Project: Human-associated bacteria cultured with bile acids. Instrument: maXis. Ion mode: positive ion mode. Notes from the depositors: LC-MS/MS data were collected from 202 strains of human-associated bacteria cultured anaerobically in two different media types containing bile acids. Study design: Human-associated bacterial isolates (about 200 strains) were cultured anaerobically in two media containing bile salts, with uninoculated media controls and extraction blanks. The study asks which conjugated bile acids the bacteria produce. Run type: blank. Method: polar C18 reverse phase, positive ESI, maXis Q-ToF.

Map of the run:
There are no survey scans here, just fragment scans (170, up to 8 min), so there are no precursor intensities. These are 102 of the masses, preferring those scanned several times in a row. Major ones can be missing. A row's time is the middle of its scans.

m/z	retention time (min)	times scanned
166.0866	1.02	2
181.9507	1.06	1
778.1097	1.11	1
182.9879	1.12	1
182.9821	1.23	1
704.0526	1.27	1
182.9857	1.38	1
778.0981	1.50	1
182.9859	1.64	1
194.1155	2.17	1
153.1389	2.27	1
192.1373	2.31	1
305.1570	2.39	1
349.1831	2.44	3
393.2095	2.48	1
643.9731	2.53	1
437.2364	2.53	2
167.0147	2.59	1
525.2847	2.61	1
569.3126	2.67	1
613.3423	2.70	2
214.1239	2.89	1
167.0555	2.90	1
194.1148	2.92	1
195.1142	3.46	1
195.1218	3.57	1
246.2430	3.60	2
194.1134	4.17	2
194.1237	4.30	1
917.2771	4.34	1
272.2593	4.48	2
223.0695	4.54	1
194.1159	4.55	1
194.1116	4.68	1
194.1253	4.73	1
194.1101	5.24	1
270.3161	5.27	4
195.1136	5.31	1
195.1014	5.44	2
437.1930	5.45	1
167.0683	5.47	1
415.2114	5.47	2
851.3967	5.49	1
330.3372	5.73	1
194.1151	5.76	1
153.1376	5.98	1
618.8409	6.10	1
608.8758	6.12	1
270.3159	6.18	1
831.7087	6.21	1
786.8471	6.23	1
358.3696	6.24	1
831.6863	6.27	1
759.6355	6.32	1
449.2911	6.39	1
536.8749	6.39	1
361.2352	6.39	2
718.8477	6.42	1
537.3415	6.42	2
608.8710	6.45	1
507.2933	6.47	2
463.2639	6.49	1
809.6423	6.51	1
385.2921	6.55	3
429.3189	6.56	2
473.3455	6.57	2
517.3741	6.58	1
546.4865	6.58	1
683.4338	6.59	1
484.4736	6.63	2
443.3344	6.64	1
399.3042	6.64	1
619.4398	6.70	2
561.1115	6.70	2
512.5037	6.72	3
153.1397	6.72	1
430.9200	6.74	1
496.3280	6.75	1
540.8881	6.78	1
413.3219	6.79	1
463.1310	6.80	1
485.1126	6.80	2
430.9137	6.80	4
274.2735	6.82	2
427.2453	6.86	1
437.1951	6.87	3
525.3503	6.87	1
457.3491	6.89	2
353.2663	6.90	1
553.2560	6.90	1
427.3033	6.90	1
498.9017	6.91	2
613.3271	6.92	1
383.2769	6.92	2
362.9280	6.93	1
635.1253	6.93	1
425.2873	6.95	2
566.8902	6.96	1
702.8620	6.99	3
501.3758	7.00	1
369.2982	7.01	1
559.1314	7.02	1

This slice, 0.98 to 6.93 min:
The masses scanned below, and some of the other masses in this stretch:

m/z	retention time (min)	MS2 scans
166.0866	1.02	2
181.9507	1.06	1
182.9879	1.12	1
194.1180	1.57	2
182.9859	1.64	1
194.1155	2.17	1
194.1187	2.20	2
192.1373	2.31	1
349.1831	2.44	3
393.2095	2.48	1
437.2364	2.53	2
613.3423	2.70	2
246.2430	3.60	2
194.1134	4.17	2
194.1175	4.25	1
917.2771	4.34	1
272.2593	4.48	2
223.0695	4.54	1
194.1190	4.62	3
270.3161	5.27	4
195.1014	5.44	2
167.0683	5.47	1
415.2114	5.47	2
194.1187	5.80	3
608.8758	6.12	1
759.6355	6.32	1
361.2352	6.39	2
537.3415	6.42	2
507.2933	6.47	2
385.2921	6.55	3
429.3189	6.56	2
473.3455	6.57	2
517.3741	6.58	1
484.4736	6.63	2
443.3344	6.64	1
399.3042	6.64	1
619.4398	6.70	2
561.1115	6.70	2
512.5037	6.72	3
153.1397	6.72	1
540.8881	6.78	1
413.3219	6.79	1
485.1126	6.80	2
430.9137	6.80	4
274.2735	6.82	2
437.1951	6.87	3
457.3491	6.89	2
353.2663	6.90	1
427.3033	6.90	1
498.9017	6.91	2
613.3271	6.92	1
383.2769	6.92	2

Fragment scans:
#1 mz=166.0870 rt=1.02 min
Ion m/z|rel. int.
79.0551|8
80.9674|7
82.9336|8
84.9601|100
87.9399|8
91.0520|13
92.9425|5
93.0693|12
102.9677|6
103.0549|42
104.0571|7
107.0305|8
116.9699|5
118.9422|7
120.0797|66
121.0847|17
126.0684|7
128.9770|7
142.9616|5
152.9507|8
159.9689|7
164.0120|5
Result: Tentative composition C9H12NO2+. This scan alone may not settle the call. Some main peaks are unassigned, so the spectrum may be mixed.

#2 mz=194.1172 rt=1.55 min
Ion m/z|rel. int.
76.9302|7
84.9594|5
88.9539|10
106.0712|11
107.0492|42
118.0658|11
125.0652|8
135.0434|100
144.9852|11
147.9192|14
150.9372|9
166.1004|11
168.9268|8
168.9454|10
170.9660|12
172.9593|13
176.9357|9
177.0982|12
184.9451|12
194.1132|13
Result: Ion C11H16NO2+, likely [M+H]+ of C11H15NO2; structure open. (p = 0.82).
Peak assignments:
- 107.0492 C7H7O+
- 118.0658 C8H8N+
- 135.0434 C8H7O2+

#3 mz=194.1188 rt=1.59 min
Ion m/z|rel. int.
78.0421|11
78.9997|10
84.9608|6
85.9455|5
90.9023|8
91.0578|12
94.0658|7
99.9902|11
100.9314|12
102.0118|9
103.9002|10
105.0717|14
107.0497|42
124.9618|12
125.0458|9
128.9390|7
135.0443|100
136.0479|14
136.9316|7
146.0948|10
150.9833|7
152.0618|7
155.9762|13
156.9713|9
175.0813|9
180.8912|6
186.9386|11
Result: The ion is C11H16NO2+. This scan alone may not settle the call. (p = 0.95).
Peak assignments:
- 94.0658 C6H8N+
- 107.0497 C7H7O+
- 135.0443 C8H7O2+

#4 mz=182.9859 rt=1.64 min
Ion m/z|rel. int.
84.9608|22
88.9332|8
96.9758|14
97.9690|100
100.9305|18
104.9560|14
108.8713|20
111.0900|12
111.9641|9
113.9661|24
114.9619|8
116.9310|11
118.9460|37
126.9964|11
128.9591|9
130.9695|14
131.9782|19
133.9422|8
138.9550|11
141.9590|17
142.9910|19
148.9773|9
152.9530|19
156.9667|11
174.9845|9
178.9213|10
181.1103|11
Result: Likely inorganic or metal-containing ion. (p = 0.65)

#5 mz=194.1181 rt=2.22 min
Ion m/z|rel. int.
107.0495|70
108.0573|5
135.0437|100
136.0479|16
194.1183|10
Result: The ion is C11H16NO2+. This scan alone may not settle the call. (p = 0.97).
Peak assignments:
- 107.0495 C7H7O+
- 135.0437 C8H7O2+
- 194.1183 C11H16NO2+ (precursor)

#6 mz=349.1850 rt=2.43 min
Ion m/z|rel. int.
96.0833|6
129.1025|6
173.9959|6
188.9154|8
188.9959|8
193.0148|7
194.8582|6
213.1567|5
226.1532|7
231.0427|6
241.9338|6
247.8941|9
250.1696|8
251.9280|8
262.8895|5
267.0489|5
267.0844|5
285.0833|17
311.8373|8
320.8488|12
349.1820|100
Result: Tentative composition C18H23F2N4O+. This scan alone may not settle the call.

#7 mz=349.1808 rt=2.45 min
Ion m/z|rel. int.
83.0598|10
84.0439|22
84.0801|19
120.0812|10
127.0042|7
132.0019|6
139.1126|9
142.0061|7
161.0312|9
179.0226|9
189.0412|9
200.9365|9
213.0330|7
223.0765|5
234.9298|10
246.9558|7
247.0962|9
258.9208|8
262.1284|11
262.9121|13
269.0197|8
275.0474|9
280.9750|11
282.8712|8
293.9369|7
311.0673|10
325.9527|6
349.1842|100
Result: By mass alone: 139.1126 C9H15O+, 120.0812 C8H10N+, 84.0801 C5H10N+, 84.0439 C4H6NO+, 83.0598 C4H7N2+.

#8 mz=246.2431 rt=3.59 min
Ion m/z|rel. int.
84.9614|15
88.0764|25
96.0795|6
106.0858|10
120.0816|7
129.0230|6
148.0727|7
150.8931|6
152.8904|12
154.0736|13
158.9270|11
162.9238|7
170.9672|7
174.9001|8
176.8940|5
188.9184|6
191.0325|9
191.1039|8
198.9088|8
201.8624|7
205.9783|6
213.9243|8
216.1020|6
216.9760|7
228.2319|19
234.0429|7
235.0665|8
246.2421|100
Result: The ion is C14H32NO2+.

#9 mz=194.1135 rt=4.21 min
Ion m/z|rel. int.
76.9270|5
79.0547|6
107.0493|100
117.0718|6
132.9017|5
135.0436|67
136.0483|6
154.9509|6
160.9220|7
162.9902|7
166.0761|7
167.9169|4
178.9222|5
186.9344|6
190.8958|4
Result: No annotation.

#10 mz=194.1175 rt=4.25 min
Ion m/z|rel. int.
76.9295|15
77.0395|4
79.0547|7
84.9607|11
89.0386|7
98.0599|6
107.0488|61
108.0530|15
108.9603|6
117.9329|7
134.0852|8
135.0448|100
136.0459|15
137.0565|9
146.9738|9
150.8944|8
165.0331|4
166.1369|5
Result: The ion is C11H16NO2+. This scan alone may not settle the call. (p = 0.97).
Peak assignments:
- 77.0395 C6H5+
- 79.0547 C6H7+
- 89.0386 C7H5+
- 98.0599 C5H8NO+
- 107.0488 C7H7O+
- 135.0448 C8H7O2+

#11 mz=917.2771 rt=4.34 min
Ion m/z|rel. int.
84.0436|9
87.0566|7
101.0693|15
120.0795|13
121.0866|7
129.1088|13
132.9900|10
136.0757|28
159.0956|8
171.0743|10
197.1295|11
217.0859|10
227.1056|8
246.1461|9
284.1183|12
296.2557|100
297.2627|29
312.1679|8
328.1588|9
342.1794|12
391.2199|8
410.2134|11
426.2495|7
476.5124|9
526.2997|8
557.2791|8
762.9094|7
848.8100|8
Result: By mass alone: 121.0866 C5H13O3+, 84.0436 C4H6NO+.

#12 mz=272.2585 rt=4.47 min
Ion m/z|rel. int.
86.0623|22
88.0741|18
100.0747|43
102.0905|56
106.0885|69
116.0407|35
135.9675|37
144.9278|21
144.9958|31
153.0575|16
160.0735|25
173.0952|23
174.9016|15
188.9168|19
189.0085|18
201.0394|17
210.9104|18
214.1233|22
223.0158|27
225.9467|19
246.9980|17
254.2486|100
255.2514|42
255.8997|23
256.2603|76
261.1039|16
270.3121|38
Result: The ion is C16H34NO2+. Some main peaks are unassigned, so the spectrum may be mixed.

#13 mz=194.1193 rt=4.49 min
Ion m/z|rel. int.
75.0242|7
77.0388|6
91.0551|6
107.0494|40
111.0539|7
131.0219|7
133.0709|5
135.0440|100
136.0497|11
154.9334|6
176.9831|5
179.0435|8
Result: By mass alone: 107.0494 C7H7O+, 91.0551 C7H7+, 77.0388 C6H5+.

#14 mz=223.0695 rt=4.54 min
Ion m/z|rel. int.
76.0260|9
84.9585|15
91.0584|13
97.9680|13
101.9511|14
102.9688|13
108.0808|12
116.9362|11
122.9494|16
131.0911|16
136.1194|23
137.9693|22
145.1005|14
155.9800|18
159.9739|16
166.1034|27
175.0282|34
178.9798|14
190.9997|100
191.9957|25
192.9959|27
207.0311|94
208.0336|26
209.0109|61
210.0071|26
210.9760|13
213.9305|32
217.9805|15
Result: By mass alone: 108.0808 C7H10N+.

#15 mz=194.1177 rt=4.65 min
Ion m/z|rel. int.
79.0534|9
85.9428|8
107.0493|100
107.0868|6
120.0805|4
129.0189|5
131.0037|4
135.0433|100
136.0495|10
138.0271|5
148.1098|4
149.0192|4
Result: The ion is C11H16NO2+. (p = 1.00).
Structure candidates, most likely first:
- 0.14 (4-carboxyphenyl)methyl-trimethylazanium, C[N+](C)(C)Cc1ccc(C(=O)O)cc1 as [M]+
- 0.03 2-phenyl-2-(trimethylazaniumyl)acetate, C[N+](C)(C)C(C(=O)[O-])c1ccccc1 as [M+H]+
- 0.03 C[N+](C)(C)CC(=O)c1ccc(O)cc1 as [M]+ (in silico)
- 0.80 not listed
Peak assignments:
- 79.0534 C6H7+
- 107.0493 C7H7O+
- 120.0805 C8H10N+
- 135.0433 C8H7O2+

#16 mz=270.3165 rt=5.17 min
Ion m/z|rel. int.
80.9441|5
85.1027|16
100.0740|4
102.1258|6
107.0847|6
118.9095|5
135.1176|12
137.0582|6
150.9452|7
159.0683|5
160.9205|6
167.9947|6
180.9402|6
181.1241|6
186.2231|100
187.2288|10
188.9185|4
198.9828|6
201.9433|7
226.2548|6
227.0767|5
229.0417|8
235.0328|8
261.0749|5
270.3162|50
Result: Tentative composition C18H40N+.

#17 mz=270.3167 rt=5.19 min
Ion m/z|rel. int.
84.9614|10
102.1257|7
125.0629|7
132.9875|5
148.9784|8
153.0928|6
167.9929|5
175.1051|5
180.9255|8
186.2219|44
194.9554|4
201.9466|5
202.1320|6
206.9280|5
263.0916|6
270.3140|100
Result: The ion is C18H40N+. This scan alone may not settle the call.

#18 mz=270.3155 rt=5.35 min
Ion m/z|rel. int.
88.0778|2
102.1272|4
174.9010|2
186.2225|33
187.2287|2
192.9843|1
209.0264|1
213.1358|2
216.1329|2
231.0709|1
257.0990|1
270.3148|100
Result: The ion is C18H40N+. (p = 0.95). Likely class: Organonitrogen compounds. This scan alone may not settle the call.
Peak assignments:
- 102.1272 C6H16N+
- 186.2225 C12H28N+
- 270.3148 C18H40N+ (precursor)

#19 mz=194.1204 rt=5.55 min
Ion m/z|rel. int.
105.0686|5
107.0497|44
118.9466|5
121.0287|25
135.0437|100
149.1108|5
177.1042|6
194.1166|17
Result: The ion is C11H16NO2+. (p = 0.92).
Peak assignments:
- 107.0497 C7H7O+
- 121.0287 C7H5O2+
- 135.0437 C8H7O2+
- 194.1166 C11H16NO2+ (precursor)

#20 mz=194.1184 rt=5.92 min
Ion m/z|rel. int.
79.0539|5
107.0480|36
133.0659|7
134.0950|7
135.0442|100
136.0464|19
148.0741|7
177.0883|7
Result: The ion is C11H16NO2+. (p = 0.99).
Peak assignments:
- 79.0539 C6H7+
- 135.0442 C8H7O2+

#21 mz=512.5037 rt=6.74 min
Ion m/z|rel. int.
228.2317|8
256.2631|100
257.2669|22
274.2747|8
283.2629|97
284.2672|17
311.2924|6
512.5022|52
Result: The ion is C32H66NO3+. (p = 0.94). Likely class: Fatty Acyls.
Peak assignments:
- 228.2317 C14H30NO+
- 256.2631 C16H34NO+
- 274.2747 C16H36NO2+
- 283.2629 C18H35O2+
- 512.5022 C32H66NO3+ (precursor)

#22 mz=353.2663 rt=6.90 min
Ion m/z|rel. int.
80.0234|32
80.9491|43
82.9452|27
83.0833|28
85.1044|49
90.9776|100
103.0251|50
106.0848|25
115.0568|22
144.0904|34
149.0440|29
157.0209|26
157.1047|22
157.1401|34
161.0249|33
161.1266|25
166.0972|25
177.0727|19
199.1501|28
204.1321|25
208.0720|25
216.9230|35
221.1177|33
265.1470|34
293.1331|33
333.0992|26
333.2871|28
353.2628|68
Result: By mass alone: 166.0972 C8H12N3O+, 80.0234 C3H2N3+.

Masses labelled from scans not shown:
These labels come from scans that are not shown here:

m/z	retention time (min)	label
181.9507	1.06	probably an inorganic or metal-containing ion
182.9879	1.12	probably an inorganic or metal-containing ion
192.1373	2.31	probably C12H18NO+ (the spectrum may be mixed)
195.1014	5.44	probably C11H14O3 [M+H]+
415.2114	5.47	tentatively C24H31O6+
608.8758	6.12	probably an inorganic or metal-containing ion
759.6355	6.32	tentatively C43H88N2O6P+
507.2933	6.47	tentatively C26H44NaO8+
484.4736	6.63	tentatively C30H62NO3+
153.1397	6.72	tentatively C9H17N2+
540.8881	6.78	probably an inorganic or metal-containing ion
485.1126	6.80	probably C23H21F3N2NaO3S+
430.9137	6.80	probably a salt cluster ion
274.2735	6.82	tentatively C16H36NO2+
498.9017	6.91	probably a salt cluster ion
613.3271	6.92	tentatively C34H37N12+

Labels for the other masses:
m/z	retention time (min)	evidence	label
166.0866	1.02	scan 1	tentatively C9H12NO2+ (the spectrum may be mixed)
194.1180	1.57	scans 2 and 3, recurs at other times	probably C11H15NO2 [M+H]+ (perhaps background, or a peak's tail)
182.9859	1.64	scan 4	probably an inorganic or metal-containing ion
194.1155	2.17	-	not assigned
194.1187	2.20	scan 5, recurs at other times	probably C11H16NO2+ (perhaps background, or a peak's tail)
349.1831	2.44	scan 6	tentatively C18H23F2N4O+
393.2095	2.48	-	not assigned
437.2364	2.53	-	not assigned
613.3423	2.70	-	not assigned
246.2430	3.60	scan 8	probably C14H32NO2+
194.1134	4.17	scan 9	not assigned
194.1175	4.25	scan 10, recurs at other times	probably C11H16NO2+ (perhaps background, or a peak's tail)
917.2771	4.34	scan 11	not assigned
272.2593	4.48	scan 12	probably C16H34NO2+ (the spectrum may be mixed)
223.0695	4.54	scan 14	not assigned
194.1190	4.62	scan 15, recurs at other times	C11H16NO2+ (perhaps background, or a peak's tail)
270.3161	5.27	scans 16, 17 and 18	tentatively C18H40N+
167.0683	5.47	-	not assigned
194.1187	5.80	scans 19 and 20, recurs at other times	C11H16NO2+ (perhaps background, or a peak's tail)
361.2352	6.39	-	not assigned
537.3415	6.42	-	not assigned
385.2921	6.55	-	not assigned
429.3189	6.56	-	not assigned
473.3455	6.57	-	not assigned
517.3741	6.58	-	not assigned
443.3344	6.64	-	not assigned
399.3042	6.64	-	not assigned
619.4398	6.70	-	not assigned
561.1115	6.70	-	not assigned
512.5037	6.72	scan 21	C32H66NO3+
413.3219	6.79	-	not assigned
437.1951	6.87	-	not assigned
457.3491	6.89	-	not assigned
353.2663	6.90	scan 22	not assigned
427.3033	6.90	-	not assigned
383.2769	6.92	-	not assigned